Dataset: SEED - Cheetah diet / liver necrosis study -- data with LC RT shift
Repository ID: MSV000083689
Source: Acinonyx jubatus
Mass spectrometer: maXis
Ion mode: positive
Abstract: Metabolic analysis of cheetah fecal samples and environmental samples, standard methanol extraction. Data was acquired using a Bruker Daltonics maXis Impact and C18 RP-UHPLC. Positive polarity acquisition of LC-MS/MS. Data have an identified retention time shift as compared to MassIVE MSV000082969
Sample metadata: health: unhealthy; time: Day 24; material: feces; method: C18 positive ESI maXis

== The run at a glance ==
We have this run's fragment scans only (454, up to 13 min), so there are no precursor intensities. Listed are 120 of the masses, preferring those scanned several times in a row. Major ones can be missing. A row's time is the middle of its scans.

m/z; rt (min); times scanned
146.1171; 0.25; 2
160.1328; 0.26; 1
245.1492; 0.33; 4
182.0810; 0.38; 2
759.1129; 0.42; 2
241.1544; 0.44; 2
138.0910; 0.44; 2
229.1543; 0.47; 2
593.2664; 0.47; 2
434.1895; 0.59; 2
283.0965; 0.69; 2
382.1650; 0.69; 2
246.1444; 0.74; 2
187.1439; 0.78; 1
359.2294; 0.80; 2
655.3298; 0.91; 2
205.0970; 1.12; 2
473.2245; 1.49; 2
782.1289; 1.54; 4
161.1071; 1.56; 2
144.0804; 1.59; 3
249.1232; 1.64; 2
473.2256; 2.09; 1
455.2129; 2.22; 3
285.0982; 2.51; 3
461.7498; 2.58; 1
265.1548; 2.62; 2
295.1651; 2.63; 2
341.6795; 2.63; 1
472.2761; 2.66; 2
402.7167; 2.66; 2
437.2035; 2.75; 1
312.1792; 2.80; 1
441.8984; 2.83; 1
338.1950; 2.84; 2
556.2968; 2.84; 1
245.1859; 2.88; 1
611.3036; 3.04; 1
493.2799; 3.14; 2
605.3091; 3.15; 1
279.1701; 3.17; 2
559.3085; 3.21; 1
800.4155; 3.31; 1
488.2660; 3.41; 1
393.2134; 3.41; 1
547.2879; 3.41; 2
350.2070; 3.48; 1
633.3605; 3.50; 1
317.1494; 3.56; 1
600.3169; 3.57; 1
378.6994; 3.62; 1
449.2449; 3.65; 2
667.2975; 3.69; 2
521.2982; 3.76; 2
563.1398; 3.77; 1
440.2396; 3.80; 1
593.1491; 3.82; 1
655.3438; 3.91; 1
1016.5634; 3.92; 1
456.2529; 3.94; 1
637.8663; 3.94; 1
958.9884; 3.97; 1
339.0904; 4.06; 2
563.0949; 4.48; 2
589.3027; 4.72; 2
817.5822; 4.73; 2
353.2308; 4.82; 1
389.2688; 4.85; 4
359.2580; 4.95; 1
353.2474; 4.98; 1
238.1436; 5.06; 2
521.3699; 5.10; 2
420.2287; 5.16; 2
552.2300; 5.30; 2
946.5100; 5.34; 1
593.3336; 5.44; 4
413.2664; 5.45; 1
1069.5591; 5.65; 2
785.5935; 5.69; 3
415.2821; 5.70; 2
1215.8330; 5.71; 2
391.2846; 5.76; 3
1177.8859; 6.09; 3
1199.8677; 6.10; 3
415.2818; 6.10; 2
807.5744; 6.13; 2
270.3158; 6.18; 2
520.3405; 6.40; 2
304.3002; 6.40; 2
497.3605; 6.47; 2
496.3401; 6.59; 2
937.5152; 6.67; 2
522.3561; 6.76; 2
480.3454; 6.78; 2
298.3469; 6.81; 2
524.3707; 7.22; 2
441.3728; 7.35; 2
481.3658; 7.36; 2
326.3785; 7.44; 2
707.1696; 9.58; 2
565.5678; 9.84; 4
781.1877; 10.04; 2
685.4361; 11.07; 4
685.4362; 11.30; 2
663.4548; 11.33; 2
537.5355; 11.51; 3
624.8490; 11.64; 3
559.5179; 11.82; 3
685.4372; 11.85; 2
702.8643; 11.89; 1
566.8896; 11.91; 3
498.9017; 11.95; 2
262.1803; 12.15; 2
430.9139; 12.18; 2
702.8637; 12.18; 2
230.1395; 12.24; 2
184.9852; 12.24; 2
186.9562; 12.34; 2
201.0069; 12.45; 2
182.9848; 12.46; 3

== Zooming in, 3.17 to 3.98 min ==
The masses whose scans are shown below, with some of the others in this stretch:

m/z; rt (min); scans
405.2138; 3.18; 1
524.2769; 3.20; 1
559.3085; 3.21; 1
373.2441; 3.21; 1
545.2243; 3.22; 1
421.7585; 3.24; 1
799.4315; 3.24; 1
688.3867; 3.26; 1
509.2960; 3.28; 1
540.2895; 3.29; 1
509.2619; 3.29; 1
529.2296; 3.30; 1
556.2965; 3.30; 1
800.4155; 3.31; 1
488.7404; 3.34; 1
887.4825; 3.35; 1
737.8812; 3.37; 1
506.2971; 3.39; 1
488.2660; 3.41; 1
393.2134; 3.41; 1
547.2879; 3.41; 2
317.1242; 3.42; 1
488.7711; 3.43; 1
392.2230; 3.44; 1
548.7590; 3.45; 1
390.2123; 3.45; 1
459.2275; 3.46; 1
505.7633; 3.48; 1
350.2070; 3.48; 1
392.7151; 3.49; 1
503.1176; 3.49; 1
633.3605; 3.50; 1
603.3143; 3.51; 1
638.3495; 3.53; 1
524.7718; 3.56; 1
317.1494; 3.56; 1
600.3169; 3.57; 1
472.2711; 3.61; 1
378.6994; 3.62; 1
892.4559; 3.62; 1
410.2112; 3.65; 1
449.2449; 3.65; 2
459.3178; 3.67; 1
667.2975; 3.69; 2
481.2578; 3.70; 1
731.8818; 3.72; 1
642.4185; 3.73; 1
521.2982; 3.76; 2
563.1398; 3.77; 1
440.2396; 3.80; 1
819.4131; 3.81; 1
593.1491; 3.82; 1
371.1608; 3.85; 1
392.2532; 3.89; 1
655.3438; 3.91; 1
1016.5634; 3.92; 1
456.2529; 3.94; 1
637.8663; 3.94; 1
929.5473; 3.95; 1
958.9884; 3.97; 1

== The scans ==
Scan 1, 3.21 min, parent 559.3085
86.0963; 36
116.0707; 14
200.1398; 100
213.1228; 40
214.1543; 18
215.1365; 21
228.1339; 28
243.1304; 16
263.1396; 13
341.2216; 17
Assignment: Ion C24H43N6O9+, likely [M+H]+ of C24H42N6O9; structure open. Confidence 0.87.
Annotated peaks:
- 86.0963 C5H12N+
- 116.0707 C5H10NO2+
- 200.1398 C9H18N3O2+
- 213.1228 C10H17N2O3+
- 214.1543 C10H20N3O2+
- 228.1339 C10H18N3O3+
- 243.1304 C6H19N4O6+
- 263.1396 C14H19N2O3+
- 341.2216 C21H29N2O2+

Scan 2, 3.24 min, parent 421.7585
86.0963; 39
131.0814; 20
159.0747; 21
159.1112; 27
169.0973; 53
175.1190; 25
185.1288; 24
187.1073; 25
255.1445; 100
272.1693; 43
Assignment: Low-mass fragments fit 131.0814 C5H11N2O2+, 86.0963 C5H12N+.

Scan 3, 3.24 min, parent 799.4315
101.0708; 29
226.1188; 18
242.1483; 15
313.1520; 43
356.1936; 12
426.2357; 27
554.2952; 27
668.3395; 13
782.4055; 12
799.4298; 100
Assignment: Mass differences fit NH3 to 782.4055. Low-mass fragments fit 101.0708 C4H9N2O+.

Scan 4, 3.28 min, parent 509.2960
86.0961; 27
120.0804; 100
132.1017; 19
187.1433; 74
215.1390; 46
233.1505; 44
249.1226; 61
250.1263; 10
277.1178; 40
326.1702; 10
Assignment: Ion C25H41N4O7+, likely [M+H]+ of C25H40N4O7; structure open. Confidence 0.89. Likely class: Polypeptides. This scan alone may not settle the call.
Annotated peaks:
- 86.0961 C5H12N+
- 120.0804 C8H10N+
- 132.1017 C6H14NO2+
- 187.1433 C9H19N2O2+
- 215.1390 C10H19N2O3+
- 249.1226 C13H17N2O3+
- 277.1178 C14H17N2O4+
- 326.1702 C15H24N3O5+

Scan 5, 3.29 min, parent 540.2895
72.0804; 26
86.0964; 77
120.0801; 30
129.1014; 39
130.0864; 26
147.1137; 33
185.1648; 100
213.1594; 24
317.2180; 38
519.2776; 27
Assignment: Low-mass fragments fit 130.0864 C6H12NO2+, 120.0801 C8H10N+, 86.0964 C5H12N+, 72.0804 C4H10N+.

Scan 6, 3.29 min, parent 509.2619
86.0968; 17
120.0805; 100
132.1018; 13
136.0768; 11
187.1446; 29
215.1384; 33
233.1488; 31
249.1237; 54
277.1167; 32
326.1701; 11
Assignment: Ion C24H37N4O8+, likely [M+H]+ of C24H36N4O8; structure open. This scan alone may not settle the call. Confidence 0.82.
Annotated peaks:
- 86.0968 C5H12N+
- 120.0805 C8H10N+
- 132.1018 C6H14NO2+
- 187.1446 C9H19N2O2+
- 215.1384 C10H19N2O3+
- 233.1488 C10H21N2O4+
- 249.1237 C13H17N2O3+
- 277.1167 C14H17N2O4+
- 326.1701 C15H24N3O5+

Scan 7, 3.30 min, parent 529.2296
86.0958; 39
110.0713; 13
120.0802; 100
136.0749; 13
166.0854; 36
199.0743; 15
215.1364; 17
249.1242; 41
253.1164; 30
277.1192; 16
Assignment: Ion C26H33N4O8+, likely [M+H]+ of C26H32N4O8; structure open. This scan alone may not settle the call. Confidence 0.80.
Annotated peaks:
- 86.0958 C5H12N+
- 110.0713 C5H8N3+
- 120.0802 C8H10N+
- 136.0749 C8H10NO+
- 166.0854 C9H12NO2+
- 199.0743 C13H11O2+
- 277.1192 C17H15N3O+•

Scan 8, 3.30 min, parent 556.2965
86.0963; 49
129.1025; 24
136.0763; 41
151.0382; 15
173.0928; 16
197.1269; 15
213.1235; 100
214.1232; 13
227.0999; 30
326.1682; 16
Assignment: Ion C25H42N5O9+, likely [M+H]+ of C25H41N5O9; structure open. This scan alone may not settle the call. Confidence 0.91.
Candidates for C25H41N5O9 [M+H]+, with the chance of each:
- CC(=O)NC(C(=O)NC(C(=O)NC(C(=O)N1CCCC1C(=O)N1CCCC1C(=O)O)C(C)C)C(C)O)C(C)O (in silico) 0.19
- not listed 0.81
Annotated peaks:
- 86.0963 C5H12N+
- 129.1025 C6H13N2O+
- 136.0763 C8H10NO+
- 151.0382 C8H7O3+
- 197.1269 C8H15N5O+•
- 213.1235 C10H17N2O3+

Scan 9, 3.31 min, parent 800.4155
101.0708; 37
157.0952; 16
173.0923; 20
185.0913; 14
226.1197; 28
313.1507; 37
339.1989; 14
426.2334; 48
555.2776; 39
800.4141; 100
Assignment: Ion formula probably C34H58N9O13+. Confidence 0.70.
Annotated peaks:
- 101.0708 C4H9N2O+
- 173.0923 C7H13N2O3+
- 185.0913 C8H13N2O3+
- 226.1197 C12H18O4+•
- 339.1989 C11H27N6O6+
- 800.4141 C34H58N9O13+ precursor

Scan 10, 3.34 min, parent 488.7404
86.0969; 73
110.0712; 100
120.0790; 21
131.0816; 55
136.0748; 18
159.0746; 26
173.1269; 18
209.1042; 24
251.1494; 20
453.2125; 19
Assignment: Low-mass fragments fit 131.0816 C5H11N2O2+, 110.0712 C5H8N3+, 86.0969 C5H12N+.

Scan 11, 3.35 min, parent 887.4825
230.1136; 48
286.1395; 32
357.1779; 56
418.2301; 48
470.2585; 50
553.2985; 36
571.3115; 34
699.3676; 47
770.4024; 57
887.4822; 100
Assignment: Ion formula probably C38H67N10O14+. Confidence 0.69.
Annotated peaks:
- 357.1779 C16H21N8O2+
- 887.4822 C38H67N10O14+ precursor

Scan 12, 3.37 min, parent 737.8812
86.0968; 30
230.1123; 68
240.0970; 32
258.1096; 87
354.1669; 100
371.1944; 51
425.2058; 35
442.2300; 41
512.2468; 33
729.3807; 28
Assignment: Low-mass fragments fit 86.0968 C5H12N+.

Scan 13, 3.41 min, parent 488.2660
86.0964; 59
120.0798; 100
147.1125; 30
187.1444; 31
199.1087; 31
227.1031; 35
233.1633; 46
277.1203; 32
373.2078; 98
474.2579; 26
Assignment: Low-mass fragments fit 147.1125 C6H15N2O2+, 120.0798 C8H10N+, 86.0964 C5H12N+.

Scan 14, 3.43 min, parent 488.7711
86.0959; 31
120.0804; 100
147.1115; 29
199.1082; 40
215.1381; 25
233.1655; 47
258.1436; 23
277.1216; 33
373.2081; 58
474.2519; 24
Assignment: Low-mass fragments fit 120.0804 C8H10N+, 86.0959 C5H12N+.

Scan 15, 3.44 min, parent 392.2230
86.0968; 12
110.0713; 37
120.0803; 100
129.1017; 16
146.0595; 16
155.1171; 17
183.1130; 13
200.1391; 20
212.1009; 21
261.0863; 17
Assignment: Low-mass fragments fit 120.0803 C8H10N+, 86.0968 C5H12N+.

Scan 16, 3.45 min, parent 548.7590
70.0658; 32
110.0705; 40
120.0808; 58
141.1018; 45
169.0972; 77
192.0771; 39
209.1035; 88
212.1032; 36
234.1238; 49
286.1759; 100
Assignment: Low-mass fragments fit 141.1018 C7H13N2O+, 120.0808 C8H10N+, 110.0705 C5H8N3+.

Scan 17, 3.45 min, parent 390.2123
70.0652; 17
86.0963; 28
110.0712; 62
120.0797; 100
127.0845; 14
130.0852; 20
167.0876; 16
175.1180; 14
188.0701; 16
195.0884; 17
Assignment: Low-mass fragments fit 110.0712 C5H8N3+, 86.0963 C5H12N+, 70.0652 C4H8N+.

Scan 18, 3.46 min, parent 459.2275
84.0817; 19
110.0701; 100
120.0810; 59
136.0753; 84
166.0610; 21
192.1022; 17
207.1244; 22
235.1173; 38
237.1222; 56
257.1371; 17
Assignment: Low-mass fragments fit 136.0753 C8H10NO+, 120.0810 C8H10N+.

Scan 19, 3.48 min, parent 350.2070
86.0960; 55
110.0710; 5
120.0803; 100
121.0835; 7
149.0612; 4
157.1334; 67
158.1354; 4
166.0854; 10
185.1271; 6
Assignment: [M+H]+ of C18H27N3O4; a weak lead is Ile-Ala-Phe, CCC(C)C(N)C(=O)NC(C)C(=O)NC(Cc1ccccc1)C(=O)O or something close to it. Confidence 0.70.
Annotated peaks:
- 86.0960 C5H12N+
- 110.0710 C5H8N3+
- 120.0803 C8H10N+
- 157.1334 C8H17N2O+
- 166.0854 C9H12NO2+
- 185.1271 C9H17N2O2+

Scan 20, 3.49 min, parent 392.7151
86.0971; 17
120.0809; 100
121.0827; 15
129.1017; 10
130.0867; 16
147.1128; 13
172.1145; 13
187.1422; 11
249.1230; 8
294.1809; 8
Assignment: Low-mass fragments fit 147.1128 C6H15N2O2+, 130.0867 C6H12NO2+, 120.0809 C8H10N+.

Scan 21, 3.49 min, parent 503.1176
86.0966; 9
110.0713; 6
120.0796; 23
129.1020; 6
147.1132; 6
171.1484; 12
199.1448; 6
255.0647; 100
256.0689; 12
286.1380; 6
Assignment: Low-mass fragments fit 129.1020 C6H13N2O+, 86.0966 C5H12N+. Tentative formulas, best first: C18H24N4O11P+ 0.30. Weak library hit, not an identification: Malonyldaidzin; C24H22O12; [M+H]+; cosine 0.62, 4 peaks.

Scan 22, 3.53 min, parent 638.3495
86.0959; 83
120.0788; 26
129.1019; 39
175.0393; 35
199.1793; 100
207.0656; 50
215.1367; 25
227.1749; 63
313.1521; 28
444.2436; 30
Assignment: Ion C29H48N7O9+, likely [M+H]+ of C29H47N7O9; structure open. This scan alone may not settle the call. Confidence 0.83.
Candidates for C29H47N7O9 [M+H]+, with the chance of each:
- CCC(C)C(NC(=O)C1CCCN1C(=O)CNC(=O)C(NC(=O)C1CCCN1C(=O)C1CCCN1C(=O)CN)C(C)O)C(=O)O (in silico) 0.06
- CC(C)CC(NC(=O)C1CCCN1C(=O)CNC(=O)C(NC(=O)C1CCCN1C(=O)C1CCCN1C(=O)CN)C(C)O)C(=O)O (in silico) 0.04
- not listed 0.90
Annotated peaks:
- 86.0959 C5H12N+
- 129.1019 C6H13N2O+
- 175.0393 C10H7O3+
- 199.1793 C11H23N2O+
- 227.1749 C12H23N2O2+
- 444.2436 C19H34N5O7+

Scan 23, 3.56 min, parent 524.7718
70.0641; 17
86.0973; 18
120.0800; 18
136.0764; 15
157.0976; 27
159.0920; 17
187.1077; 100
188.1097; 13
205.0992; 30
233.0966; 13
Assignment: Low-mass fragments fit 159.0920 C10H11N2+, 120.0800 C8H10N+.

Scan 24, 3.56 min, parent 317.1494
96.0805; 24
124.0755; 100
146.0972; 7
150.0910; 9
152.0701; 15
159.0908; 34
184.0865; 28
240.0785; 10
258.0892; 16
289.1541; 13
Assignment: Ion C17H21N2O4+, likely [M+H]+ of C17H20N2O4; structure open. This scan alone may not settle the call. Confidence 0.86.
Annotated peaks:
- 96.0805 C6H10N+
- 124.0755 C7H10NO+
- 150.0910 C9H12NO+
- 152.0701 C8H10NO2+
- 159.0908 C10H11N2+
- 240.0785 C15H12O3+•
- 258.0892 C15H14O4+•
- 289.1541 C16H21N2O3+ (CO lost)

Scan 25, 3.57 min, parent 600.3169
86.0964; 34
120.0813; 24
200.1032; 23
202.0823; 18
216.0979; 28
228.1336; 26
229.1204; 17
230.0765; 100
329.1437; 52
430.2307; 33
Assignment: Low-mass fragments fit 86.0964 C5H12N+.

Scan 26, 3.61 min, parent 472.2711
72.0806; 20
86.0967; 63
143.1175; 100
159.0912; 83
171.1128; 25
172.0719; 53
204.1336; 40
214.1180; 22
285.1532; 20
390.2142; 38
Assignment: Low-mass fragments fit 171.1128 C8H15N2O2+, 159.0912 C10H11N2+, 143.1175 C7H15N2O+, 86.0967 C5H12N+, 72.0806 C4H10N+.

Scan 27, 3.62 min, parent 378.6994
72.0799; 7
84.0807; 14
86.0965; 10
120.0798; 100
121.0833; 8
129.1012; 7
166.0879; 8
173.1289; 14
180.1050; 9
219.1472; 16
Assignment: Low-mass fragments fit 120.0798 C8H10N+, 86.0965 C5H12N+, 84.0807 C5H10N+, 72.0799 C4H10N+.

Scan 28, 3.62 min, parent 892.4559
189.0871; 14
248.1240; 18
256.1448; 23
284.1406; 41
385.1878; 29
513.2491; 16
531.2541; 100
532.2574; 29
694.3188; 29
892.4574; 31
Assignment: Likely CC(C)C(N)C(=O)NC(C(=O)NC(Cc1ccc(O)cc1)C(=O)N1CCCC1C(=O)NC(Cc1c[nH]c2ccccc12)C(=O)NC(C(=O)NC(CCC(N)=O)C(=O)O)C(C)O)C(C)C or a close isomer (C44H61N9O11, [M+H]+). Confidence 0.74. Likely class: Polypeptides.
Annotated peaks:
- 256.1448 C15H18N3O+
- 284.1406 C18H20O3+•
- 892.4574 C44H62N9O11+ precursor

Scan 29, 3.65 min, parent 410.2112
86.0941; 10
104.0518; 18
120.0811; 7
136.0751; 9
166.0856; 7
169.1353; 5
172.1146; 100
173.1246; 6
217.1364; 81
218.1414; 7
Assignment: Ion C20H32N3O4S+, likely [M+H]+ of C20H31N3O4S; structure open. Confidence 0.97.
Annotated peaks:
- 104.0518 C4H10NS+
- 120.0811 C8H10N+
- 136.0751 C8H10NO+
- 166.0856 C9H12NO2+
- 172.1146 C9H18NS+
- 217.1364 C10H21N2OS+

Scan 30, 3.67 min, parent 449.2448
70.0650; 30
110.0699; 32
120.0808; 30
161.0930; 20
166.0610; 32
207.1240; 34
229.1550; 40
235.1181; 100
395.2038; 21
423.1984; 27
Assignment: Likely magnesium adduct ion: MgC17H37N4O8+. Confidence 0.81.

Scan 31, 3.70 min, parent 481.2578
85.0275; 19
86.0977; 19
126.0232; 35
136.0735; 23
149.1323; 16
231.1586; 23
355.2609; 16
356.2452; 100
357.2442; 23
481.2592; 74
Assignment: Ion C21H41N2O8S+, likely [M+H]+ of C21H40N2O8S; structure open.

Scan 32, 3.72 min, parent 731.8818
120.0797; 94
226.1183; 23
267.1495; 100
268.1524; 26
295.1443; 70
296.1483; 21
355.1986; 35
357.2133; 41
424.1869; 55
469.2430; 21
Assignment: Unassigned.

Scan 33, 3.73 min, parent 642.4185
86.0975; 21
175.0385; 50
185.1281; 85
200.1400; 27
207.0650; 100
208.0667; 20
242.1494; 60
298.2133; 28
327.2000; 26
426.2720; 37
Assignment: Ion C30H56N7O8+, likely [M+H]+ of C30H55N7O8; structure open. This scan alone may not settle the call. Confidence 0.91.
Annotated peaks:
- 175.0385 C10H7O3+
- 185.1281 C9H17N2O2+
- 207.0650 C11H11O4+
- 242.1494 C11H20N3O3+
- 327.2000 C14H31O8+

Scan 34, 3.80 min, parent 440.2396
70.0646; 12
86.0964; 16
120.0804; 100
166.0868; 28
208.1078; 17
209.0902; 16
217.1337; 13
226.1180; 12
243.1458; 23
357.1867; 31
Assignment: Low-mass fragments fit 120.0804 C8H10N+, 86.0964 C5H12N+, 70.0646 C4H8N+.

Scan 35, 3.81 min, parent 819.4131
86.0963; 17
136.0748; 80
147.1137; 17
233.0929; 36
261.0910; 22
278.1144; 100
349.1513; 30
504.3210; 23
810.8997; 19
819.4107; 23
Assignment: Low-mass fragments fit 86.0963 C5H12N+.

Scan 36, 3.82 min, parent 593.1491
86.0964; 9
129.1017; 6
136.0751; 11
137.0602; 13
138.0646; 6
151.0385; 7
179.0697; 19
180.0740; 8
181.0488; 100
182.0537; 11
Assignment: Ion formula probably C27H29O15+. This scan alone may not settle the call. Confidence 0.82.
Annotated peaks:
- 137.0602 C8H9O2+
- 151.0385 C8H7O3+
- 179.0697 C10H11O3+
- 181.0488 C9H9O4+

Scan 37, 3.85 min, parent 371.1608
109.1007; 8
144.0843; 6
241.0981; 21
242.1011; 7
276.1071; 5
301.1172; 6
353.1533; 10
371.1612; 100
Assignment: Ion formula probably C15H28N2NaO5S+. Confidence 0.72.
Annotated peaks:
- 109.1007 C8H13+
- 144.0843 C7H14NS+
- 241.0981 C9H18N2NaO2S+
- 371.1612 C15H28N2NaO5S+ precursor

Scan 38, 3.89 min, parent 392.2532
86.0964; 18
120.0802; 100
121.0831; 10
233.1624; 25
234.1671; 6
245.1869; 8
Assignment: [M+H]+ of C21H33N3O4; a weak lead is Phe-Leu-Ile, CCC(C)C(NC(=O)C(CC(C)C)NC(=O)C(N)Cc1ccccc1)C(=O)O or something close to it. Confidence 0.53.
Annotated peaks:
- 86.0964 C5H12N+
- 120.0802 C8H10N+

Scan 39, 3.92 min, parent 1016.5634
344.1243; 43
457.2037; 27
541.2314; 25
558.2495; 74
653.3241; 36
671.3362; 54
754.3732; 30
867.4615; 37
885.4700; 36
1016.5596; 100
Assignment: Ion formula probably C44H78N11O16+. Confidence 0.65.

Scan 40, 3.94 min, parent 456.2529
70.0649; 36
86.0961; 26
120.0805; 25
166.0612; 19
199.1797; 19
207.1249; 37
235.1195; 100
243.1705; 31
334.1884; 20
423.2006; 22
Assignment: Low-mass fragments fit 120.0805 C8H10N+, 86.0961 C5H12N+, 70.0649 C4H8N+. Tentative formulas, best first: C22H38N3O5S+ 0.09.

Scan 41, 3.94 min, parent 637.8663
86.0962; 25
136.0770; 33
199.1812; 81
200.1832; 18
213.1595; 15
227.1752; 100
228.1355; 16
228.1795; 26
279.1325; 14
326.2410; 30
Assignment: Low-mass fragments fit 86.0962 C5H12N+.

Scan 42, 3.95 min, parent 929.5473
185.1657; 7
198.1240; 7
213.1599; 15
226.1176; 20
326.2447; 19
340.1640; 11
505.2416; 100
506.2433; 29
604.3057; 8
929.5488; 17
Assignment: Ion C45H73N10O11+, likely [M+H]+ of C45H72N10O11; structure open. Confidence 0.73.
Annotated peaks:
- 198.1240 C9H16N3O2+
- 213.1599 C11H21N2O2+
- 226.1176 C10H16N3O3+
- 340.1640 C19H22N3O3+
- 929.5488 C45H73N10O11+ precursor

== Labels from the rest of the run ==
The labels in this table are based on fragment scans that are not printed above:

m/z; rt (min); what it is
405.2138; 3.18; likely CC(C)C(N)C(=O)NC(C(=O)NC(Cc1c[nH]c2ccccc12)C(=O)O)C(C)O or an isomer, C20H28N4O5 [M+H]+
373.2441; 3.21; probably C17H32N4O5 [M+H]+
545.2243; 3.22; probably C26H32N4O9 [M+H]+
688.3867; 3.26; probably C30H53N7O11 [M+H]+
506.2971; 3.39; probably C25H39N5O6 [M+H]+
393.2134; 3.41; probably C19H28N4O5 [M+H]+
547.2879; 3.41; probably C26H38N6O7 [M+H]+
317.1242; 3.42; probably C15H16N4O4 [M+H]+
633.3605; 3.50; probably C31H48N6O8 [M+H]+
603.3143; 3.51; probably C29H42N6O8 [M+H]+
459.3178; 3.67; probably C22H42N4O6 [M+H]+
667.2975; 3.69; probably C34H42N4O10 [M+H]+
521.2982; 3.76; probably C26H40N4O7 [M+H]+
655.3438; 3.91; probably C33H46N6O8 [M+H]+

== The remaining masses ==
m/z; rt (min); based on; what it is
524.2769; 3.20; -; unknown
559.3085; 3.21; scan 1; probably C24H42N6O9 [M+H]+
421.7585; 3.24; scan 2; unknown
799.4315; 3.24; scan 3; unknown
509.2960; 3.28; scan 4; probably C25H40N4O7 [M+H]+
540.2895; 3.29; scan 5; unknown
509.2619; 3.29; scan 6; probably C24H36N4O8 [M+H]+
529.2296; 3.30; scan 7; probably C26H32N4O8 [M+H]+
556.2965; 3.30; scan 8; probably C25H41N5O9 [M+H]+
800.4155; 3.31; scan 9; tentatively C34H58N9O13+
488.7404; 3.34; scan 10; unknown
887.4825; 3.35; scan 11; tentatively C38H67N10O14+
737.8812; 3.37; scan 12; unknown
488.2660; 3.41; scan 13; unknown
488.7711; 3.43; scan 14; unknown
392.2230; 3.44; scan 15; unknown
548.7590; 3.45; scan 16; unknown
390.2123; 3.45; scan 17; unknown
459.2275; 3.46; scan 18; unknown
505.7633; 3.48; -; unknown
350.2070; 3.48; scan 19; tentatively Ile-Ala-Phe or an isomer, C18H27N3O4 [M+H]+
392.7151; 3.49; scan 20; unknown
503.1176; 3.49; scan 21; unknown
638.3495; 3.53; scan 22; probably C29H47N7O9 [M+H]+
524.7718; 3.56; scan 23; unknown
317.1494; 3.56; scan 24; probably C17H20N2O4 [M+H]+
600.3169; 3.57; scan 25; unknown
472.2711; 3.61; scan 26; unknown
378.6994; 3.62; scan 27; unknown
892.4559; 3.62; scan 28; likely CC(C)C(N)C(=O)NC(C(=O)NC(Cc1ccc(O)cc1)C(=O)N1CCCC1C(=O)NC(Cc1c[nH]c2ccccc12)C(=O)NC(C(=O)NC(CCC(N)=O)C(=O)O)C(C)O)C(C)C or an isomer, C44H61N9O11 [M+H]+
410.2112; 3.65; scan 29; probably C20H31N3O4S [M+H]+
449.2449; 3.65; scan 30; probably a magnesium adduct ion
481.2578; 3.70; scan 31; probably C21H40N2O8S [M+H]+
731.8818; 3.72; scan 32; unknown
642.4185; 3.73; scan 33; probably C30H55N7O8 [M+H]+
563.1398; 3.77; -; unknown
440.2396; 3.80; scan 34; unknown
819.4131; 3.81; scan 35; unknown
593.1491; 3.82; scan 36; tentatively C27H29O15+
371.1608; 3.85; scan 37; tentatively C15H28N2NaO5S+
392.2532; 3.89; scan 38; tentatively Phe-Leu-Ile or an isomer, C21H33N3O4 [M+H]+
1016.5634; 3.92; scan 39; tentatively C44H78N11O16+
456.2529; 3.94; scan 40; unknown
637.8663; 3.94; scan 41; unknown
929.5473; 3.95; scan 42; probably C45H72N10O11 [M+H]+
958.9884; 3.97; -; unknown